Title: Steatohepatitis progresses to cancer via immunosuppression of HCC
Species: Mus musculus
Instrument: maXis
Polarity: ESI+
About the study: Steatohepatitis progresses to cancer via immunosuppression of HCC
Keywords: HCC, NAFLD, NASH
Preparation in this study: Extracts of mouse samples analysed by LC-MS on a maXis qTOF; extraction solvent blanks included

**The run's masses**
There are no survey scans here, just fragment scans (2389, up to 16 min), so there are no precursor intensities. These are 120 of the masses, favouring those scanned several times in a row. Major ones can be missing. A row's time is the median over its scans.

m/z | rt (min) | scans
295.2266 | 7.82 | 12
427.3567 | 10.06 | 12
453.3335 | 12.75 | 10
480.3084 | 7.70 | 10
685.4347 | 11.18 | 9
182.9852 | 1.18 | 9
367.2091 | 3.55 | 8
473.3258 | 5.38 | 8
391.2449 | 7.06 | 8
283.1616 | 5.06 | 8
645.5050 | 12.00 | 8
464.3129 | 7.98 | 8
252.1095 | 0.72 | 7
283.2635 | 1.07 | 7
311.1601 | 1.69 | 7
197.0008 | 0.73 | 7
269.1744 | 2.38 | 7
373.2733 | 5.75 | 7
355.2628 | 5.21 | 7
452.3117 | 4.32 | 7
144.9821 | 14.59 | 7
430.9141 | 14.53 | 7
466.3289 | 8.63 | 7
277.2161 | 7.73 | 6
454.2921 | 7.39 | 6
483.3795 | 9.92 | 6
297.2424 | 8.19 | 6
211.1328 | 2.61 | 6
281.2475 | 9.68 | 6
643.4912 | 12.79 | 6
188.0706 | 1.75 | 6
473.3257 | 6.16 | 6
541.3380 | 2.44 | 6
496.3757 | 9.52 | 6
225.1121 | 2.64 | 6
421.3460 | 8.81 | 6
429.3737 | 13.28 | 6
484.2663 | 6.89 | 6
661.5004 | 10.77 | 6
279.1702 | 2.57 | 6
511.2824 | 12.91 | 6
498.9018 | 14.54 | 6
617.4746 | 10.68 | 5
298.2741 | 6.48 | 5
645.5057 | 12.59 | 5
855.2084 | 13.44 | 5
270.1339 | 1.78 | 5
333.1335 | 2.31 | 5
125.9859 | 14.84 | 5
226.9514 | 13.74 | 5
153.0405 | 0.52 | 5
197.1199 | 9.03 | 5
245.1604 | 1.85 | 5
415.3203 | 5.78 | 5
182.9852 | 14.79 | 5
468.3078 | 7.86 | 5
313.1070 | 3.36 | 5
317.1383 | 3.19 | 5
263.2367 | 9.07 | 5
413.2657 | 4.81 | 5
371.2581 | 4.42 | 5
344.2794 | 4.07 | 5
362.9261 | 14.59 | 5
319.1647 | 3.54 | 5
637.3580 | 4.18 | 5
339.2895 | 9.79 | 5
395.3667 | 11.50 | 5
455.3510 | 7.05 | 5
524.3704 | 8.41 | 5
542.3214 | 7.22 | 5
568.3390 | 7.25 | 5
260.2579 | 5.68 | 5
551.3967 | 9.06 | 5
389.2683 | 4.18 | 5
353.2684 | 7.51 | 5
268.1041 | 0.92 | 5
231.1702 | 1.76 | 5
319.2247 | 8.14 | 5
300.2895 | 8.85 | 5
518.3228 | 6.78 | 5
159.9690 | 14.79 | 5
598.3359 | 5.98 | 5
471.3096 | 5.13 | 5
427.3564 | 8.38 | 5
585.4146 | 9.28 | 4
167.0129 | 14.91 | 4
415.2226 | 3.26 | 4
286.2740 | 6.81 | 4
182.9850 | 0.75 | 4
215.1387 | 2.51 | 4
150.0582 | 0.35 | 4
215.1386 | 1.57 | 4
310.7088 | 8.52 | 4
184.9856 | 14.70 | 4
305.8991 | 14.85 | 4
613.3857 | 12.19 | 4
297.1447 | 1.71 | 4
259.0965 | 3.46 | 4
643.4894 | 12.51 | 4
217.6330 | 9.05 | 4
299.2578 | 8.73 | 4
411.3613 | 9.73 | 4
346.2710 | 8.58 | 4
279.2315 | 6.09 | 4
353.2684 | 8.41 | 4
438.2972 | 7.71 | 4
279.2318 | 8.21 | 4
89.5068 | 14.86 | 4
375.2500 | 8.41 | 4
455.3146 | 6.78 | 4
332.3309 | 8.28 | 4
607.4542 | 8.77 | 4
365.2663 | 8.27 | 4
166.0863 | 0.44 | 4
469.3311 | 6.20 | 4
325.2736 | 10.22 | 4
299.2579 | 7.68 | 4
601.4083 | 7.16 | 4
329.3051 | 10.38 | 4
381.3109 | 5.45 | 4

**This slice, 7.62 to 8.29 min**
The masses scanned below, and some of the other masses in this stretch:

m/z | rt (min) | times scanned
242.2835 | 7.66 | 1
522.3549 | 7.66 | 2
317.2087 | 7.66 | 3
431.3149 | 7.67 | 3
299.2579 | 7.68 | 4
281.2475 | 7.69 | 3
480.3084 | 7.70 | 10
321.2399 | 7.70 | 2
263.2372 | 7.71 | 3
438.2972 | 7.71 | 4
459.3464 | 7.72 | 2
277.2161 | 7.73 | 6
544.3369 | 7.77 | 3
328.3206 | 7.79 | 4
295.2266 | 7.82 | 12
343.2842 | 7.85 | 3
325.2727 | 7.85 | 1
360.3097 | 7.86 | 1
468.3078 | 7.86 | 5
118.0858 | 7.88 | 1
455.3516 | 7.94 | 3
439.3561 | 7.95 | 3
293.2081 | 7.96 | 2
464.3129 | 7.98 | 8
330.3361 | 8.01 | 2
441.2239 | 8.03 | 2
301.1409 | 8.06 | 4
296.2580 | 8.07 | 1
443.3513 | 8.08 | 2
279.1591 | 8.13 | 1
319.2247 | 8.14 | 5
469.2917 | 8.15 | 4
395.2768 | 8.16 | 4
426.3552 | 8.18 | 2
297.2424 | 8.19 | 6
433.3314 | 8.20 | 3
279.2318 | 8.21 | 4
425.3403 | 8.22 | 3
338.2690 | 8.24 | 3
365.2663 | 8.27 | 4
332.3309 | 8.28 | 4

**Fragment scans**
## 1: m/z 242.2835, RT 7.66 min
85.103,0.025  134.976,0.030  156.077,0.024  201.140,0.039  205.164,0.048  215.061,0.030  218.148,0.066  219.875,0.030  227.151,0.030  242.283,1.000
Tentative composition C16H36N+.

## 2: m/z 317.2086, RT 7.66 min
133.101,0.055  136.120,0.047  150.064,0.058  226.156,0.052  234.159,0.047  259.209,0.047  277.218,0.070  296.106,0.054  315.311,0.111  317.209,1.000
Ion formula C18H30NaO3+; adduct and structure open. Another ion of the same compound would help confirm this.

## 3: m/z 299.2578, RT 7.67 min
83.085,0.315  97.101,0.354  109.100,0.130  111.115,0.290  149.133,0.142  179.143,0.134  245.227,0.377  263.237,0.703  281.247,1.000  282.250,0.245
Ion formula C18H35O3+; adduct and structure open. Estimated probability 1.00.
Assigned peaks:
- m/z 281.247 C18H33O2+
- m/z 263.237 C18H31O+
- m/z 245.227 C18H29+
- m/z 149.133 C11H17+
- m/z 111.115 C8H15+
- m/z 109.100 C8H13+
- m/z 97.101 C7H13+
- m/z 83.085 C6H11+

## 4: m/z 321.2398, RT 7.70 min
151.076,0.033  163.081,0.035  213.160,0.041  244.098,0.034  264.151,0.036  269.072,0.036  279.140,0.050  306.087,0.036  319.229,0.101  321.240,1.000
Tentative composition C20H33O3+. This scan alone may not settle the call.

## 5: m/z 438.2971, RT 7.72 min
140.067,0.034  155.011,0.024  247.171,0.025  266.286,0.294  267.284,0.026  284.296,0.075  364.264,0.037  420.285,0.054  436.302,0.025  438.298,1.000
Likely the lipid LPE O-16:1 (C21H44NO6P, [M+H]+). Estimated probability 0.80.
Assigned peaks:
- m/z 438.298 precursor
- m/z 420.285 C21H43NO5P+
- m/z 364.264 C18H39NO4P+
- m/z 284.296 C18H38NO+
- m/z 266.286 C18H36N+

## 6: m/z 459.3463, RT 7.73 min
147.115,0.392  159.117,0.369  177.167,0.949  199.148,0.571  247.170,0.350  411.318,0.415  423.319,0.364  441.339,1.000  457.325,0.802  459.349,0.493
Tentative composition C29H47O4+. Much of the strong signal is not assigned to this ion.

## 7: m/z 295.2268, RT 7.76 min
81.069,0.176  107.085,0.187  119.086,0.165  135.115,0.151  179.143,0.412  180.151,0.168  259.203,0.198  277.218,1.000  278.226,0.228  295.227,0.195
Ion formula C18H31O3+; adduct and structure open. Estimated probability 1.00.
Assigned peaks:
- m/z 295.227 precursor
- m/z 277.218 C18H29O2+
- m/z 259.203 C18H27O+
- m/z 179.143 C12H19O+
- m/z 119.086 C9H11+
- m/z 107.085 C8H11+
- m/z 81.069 C6H9+

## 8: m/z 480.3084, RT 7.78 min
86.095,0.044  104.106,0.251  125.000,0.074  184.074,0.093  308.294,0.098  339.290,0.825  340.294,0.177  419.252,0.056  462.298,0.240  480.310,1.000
Ion formula C23H47NO7P+; adduct and structure open. Estimated probability 1.00. Likely class: Glycerophospholipids.
Assigned peaks:
- m/z 480.310 precursor
- m/z 462.298 C23H45NO6P+
- m/z 419.252 C21H40O6P+
- m/z 339.290 C21H39O3+
- m/z 308.294 C20H38NO+
- m/z 125.000 C2H6O4P+
- m/z 104.106 C5H14NO+
- m/z 86.095 C5H12N+

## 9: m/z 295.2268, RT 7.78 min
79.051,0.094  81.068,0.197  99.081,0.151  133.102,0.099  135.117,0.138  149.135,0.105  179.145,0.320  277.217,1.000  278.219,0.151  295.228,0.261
Ion formula C18H31O3+; adduct and structure open. Estimated probability 1.00.
Assigned peaks:
- m/z 295.228 precursor
- m/z 277.217 C18H29O2+
- m/z 179.145 C12H19O+
- m/z 135.117 C10H15+
- m/z 133.102 C10H13+
- m/z 99.081 C6H11O+
- m/z 81.068 C6H9+

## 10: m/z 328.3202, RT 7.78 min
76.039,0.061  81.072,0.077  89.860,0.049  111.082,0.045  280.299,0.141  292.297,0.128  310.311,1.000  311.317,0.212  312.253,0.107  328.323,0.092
C20H42NO2+; most likely C20H41NO2 as [M+H]+. No structure assigned. Estimated probability 0.84.
Assigned peaks:
- m/z 328.323 precursor
- m/z 310.311 C20H40NO+
- m/z 292.297 C20H38N+
- m/z 280.299 C19H38N+
- m/z 76.039 C2H6NO2+

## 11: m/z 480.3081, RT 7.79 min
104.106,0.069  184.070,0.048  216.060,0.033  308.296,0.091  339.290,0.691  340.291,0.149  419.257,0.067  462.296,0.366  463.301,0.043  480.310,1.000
Ion formula C23H47NO7P+; adduct and structure open. Estimated probability 1.00. Likely class: Glycerophospholipids.
Assigned peaks:
- m/z 480.310 precursor
- m/z 462.296 C23H45NO6P+
- m/z 419.257 C21H40O6P+
- m/z 339.290 C21H39O3+
- m/z 308.296 C20H38NO+
- m/z 104.106 C5H14NO+

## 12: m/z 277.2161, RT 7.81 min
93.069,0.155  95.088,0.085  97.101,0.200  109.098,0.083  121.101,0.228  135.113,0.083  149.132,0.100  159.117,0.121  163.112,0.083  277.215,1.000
Ion formula C18H29O2+; adduct and structure open. Estimated probability 0.99.
Assigned peaks:
- m/z 277.215 precursor
- m/z 163.112 C11H15O+
- m/z 159.117 C12H15+
- m/z 149.132 C11H17+
- m/z 121.101 C9H13+
- m/z 97.101 C7H13+
- m/z 93.069 C7H9+

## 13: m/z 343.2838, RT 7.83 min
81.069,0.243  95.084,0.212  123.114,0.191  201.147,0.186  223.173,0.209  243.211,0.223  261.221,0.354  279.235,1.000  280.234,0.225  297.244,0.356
Tentative composition C20H39O4+. Another ion of the same compound would help confirm this. Much of the strong signal is not assigned to this ion.

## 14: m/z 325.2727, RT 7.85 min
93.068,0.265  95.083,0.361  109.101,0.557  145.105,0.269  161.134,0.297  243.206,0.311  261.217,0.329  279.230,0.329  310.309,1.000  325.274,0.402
Ion formula C20H37O3+; adduct and structure open. This scan alone may not settle the call. Much of the strong signal is not assigned to this ion.

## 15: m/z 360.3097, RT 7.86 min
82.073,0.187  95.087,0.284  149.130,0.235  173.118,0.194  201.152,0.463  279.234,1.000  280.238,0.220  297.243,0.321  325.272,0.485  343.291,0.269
Ion formula C20H42NO4+; adduct and structure open. This scan alone may not settle the call. Much of the strong signal is not assigned to this ion.

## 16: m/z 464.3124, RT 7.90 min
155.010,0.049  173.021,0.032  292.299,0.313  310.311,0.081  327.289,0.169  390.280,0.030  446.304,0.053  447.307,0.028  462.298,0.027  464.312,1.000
Likely the lipid LPE O-18:2 (C23H46NO6P, [M+H]+). Estimated probability 0.82.
Assigned peaks:
- m/z 464.312 precursor
- m/z 446.304 C23H45NO5P+
- m/z 327.289 C20H39O3+
- m/z 310.311 C20H40NO+
- m/z 292.299 C20H38N+
- m/z 173.021 C3H10O6P+
- m/z 155.010 C3H8O5P+

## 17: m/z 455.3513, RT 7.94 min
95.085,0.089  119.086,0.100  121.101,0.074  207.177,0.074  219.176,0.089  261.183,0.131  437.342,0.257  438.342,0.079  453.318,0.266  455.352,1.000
C30H47O3+; most likely C30H46O3 as [M+H]+. No structure assigned. Estimated probability 0.77. Likely class: Prenol lipids.
Assigned peaks:
- m/z 455.352 precursor
- m/z 437.342 C30H45O2+
- m/z 261.183 C17H25O2+
- m/z 219.176 C15H23O+
- m/z 121.101 C9H13+
- m/z 119.086 C9H11+
- m/z 95.085 C7H11+

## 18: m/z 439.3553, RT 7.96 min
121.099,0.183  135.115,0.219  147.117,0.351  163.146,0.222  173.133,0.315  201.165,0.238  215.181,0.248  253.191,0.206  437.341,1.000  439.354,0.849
Tentative composition C30H47O2+.

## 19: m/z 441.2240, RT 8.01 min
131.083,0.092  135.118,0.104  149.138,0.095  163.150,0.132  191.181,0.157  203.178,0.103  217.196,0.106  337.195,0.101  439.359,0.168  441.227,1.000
Tentative composition C24H34NaO6+. This scan alone may not settle the call. Estimated probability 0.81.
Assigned peaks:
- m/z 441.227 precursor
- m/z 337.195 C17H30NaO5+
- m/z 217.196 C16H25+
- m/z 191.181 C14H23+
- m/z 163.150 C12H19+
- m/z 135.118 C10H15+

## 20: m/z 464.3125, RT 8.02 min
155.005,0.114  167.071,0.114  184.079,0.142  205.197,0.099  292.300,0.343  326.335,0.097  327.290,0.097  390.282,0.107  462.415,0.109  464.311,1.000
Ion formula C23H47NO6P+; adduct and structure open. This scan alone may not settle the call.

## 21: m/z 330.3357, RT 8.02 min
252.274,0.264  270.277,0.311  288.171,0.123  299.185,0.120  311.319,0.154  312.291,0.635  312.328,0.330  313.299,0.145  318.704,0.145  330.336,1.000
Tentative composition C20H44NO2+.

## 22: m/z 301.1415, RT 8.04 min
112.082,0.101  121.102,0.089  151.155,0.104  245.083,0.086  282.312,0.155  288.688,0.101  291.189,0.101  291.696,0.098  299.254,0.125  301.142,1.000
Tentative composition C16H22NaO4+. This scan alone may not settle the call.

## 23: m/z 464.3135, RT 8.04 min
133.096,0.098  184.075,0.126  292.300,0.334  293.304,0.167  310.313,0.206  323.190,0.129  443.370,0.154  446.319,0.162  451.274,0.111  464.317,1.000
Ion formula C23H47NO6P+; adduct and structure open. This scan alone may not settle the call.

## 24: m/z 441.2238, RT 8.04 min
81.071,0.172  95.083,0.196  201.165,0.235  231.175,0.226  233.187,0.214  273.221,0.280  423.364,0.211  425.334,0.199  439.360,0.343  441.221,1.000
Tentative composition C24H34NaO6+. This scan alone may not settle the call.

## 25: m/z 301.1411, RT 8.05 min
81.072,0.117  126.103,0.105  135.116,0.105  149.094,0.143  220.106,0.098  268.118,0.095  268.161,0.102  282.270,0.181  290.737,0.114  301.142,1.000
Tentative composition C16H22NaO4+. This scan alone may not settle the call.

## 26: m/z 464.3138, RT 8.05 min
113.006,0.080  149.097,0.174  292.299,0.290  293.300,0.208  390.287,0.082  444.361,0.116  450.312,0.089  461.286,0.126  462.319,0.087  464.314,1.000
Ion formula C23H47NO6P+; adduct and structure open. This scan alone may not settle the call.

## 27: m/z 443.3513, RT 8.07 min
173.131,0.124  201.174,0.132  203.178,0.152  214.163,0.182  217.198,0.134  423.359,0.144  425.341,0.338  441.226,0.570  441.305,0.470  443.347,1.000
Tentative composition C29H47O3+.

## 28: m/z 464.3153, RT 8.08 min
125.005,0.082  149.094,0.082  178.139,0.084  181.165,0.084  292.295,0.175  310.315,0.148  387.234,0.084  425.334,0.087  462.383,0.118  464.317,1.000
Tentative composition C23H47NO6P+. This scan alone may not settle the call.

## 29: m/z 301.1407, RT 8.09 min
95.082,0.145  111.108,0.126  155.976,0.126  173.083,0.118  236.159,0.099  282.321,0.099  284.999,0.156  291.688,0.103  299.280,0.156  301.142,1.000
Tentative composition C16H22NaO4+. This scan alone may not settle the call.

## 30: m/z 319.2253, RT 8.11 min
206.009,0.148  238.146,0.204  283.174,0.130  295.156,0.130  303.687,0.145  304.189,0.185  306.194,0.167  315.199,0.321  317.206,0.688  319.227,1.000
Tentative composition C20H31O3+. This scan alone may not settle the call. Much of the strong signal is not assigned to this ion.

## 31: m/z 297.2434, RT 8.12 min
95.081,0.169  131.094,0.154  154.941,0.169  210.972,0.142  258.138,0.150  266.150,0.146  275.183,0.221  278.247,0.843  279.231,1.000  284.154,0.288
Tentative composition C18H33O3+. Much of the strong signal is not assigned to this ion.

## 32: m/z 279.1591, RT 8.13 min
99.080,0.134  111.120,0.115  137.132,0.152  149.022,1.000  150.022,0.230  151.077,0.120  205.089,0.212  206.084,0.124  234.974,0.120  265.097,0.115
Tentatively Dibutyl phthalate, CCCCOC(=O)c1ccccc1C(=O)OCCCC or a related isomer (C16H22O4, [M+H]+). Estimated probability 0.57. Likely class: Benzene and substituted derivatives.
Assigned peaks:
- m/z 151.077 C9H11O2+
- m/z 149.022 C8H5O3+
- m/z 137.132 C10H17+
- m/z 99.080 C6H11O+
Structure candidates for C16H22O4 [M+H]+, most likely first:
- Dibutyl phthalate, CCCCOC(=O)c1ccccc1C(=O)OCCCC (0.34)
- Butyl isobutyl phthalate, CCCCOC(=O)c1ccccc1C(=O)OCC(C)C (0.10)
- none of these (0.56)

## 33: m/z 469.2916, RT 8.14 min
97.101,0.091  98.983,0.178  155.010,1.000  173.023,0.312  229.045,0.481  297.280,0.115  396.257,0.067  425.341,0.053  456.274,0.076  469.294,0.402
Tentative composition C22H46O8P+. Estimated probability 0.58.
Assigned peaks:
- m/z 469.294 precursor
- m/z 297.280 C19H37O2+
- m/z 229.045 C6H14O7P+
- m/z 155.010 C3H8O5P+
- m/z 98.983 H4O4P+
- m/z 97.101 C7H13+

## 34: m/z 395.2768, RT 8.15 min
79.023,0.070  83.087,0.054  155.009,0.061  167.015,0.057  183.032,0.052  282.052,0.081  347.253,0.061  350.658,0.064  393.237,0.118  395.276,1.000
Small ions: 83.087 C6H11+.

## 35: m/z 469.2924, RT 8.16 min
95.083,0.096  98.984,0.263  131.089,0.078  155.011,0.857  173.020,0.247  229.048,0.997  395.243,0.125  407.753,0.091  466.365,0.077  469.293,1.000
A weak lead: LPG O-16:1, C22H45O8P, [M+H]+. Estimated probability 0.58.
Assigned peaks:
- m/z 469.293 precursor
- m/z 173.020 C3H10O6P+
- m/z 98.984 H4O4P+

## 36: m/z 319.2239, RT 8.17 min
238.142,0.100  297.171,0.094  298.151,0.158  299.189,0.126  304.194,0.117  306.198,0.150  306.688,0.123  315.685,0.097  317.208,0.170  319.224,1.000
Tentative composition C20H31O3+. This scan alone may not settle the call.

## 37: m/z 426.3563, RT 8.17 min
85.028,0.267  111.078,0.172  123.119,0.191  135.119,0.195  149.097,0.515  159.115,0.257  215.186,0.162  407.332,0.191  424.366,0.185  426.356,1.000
Ion formula C25H48NO4+; adduct and structure open. This scan alone may not settle the call. Much of the strong signal is not assigned to this ion.

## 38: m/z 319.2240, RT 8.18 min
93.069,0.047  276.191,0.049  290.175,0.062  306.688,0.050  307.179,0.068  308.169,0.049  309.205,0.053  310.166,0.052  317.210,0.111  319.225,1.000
Tentative composition C20H31O3+. This scan alone may not settle the call.

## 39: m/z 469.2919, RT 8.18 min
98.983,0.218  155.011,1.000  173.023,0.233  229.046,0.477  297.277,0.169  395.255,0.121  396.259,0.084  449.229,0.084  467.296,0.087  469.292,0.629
Likely the lipid LPG O-16:1 (C22H45O8P, [M+H]+). Estimated probability 0.86.
Assigned peaks:
- m/z 469.292 precursor
- m/z 395.255 C19H40O6P+
- m/z 297.277 C19H37O2+
- m/z 229.046 C6H14O7P+
- m/z 98.983 H4O4P+

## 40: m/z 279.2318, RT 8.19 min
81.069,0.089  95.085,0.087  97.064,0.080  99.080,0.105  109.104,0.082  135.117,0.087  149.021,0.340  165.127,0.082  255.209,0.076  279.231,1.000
Tentative composition C18H31O2+.

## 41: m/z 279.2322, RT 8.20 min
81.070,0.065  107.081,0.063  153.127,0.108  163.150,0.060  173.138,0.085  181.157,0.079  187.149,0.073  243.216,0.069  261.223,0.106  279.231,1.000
Ion formula C18H31O2+; adduct and structure open.

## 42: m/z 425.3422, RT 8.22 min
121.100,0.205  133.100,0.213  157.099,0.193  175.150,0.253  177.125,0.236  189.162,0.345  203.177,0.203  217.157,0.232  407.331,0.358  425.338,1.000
C29H45O2+; most likely C29H44O2 as [M+H]+. No structure assigned. Estimated probability 0.73.
Assigned peaks:
- m/z 425.338 precursor
- m/z 407.331 C29H43O+
- m/z 217.157 C15H21O+
- m/z 203.177 C15H23+
- m/z 189.162 C14H21+
- m/z 175.150 C13H19+
- m/z 133.100 C10H13+
- m/z 121.100 C9H13+

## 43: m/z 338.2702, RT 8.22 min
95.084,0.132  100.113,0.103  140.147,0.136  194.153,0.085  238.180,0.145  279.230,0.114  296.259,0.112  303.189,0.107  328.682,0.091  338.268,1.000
Tentative composition C20H36NO3+.

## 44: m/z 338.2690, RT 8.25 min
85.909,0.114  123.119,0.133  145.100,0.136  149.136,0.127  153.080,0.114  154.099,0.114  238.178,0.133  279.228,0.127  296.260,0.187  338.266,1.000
Tentative composition C20H36NO3+.

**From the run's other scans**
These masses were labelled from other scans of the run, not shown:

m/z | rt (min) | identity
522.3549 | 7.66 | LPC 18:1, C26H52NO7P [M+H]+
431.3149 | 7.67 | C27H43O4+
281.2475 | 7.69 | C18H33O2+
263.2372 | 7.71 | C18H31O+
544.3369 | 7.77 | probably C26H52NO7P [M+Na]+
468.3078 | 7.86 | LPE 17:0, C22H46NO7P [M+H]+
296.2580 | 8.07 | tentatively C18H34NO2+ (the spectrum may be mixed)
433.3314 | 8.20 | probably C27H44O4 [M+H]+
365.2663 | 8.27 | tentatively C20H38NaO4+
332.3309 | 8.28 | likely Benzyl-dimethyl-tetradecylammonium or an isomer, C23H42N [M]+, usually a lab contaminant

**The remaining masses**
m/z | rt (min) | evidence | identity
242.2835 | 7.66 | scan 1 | tentatively C16H36N+
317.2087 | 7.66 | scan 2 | probably C18H30NaO3+
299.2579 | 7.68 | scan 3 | C18H35O3+
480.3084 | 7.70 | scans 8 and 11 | C23H47NO7P+
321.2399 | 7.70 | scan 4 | tentatively C20H33O3+
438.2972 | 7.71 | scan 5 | likely LPE O-16:1, C21H44NO6P [M+H]+
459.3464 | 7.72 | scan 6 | tentatively C29H47O4+ (the spectrum may be mixed)
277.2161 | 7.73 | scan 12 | C18H29O2+
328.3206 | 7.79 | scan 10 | probably C20H41NO2 [M+H]+
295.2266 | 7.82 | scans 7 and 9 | C18H31O3+
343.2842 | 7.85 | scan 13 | tentatively C20H39O4+ (the spectrum may be mixed)
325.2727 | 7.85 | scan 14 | probably C20H37O3+ (the spectrum may be mixed)
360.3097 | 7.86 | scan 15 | probably C20H42NO4+ (the spectrum may be mixed)
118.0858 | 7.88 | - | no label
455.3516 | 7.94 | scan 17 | probably C30H46O3 [M+H]+
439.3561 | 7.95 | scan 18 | tentatively C30H47O2+
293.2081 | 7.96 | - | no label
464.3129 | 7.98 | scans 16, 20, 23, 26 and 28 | likely LPE O-18:2, C23H46NO6P [M+H]+
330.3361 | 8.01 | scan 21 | tentatively C20H44NO2+
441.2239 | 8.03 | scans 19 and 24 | tentatively C24H34NaO6+
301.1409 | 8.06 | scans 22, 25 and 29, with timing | probably [M+Na]+ of the molecule that gives 279.1591 (tentatively Dibutyl phthalate or an isomer), usually a lab contaminant
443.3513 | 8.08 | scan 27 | tentatively C29H47O3+
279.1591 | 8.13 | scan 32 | tentatively Dibutyl phthalate or an isomer, C16H22O4 [M+H]+, usually a lab contaminant
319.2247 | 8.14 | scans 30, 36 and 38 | tentatively C20H31O3+ (the spectrum may be mixed)
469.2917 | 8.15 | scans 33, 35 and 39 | likely LPG O-16:1, C22H45O8P [M+H]+
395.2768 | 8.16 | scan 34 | no label
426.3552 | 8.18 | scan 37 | probably C25H48NO4+ (the spectrum may be mixed)
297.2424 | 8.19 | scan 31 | tentatively C18H33O3+ (the spectrum may be mixed)
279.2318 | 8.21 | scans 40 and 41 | tentatively C18H31O2+
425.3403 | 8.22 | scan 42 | probably C29H44O2 [M+H]+
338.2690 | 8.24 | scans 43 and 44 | tentatively C20H36NO3+

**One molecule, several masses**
- At 8.13 min, 2 masses probably come from one molecule, tentatively Dibutyl phthalate or an isomer (C16H22O4), usually a lab contaminant: 279.1591 [M+H]+ and 301.1409 [M+Na]+.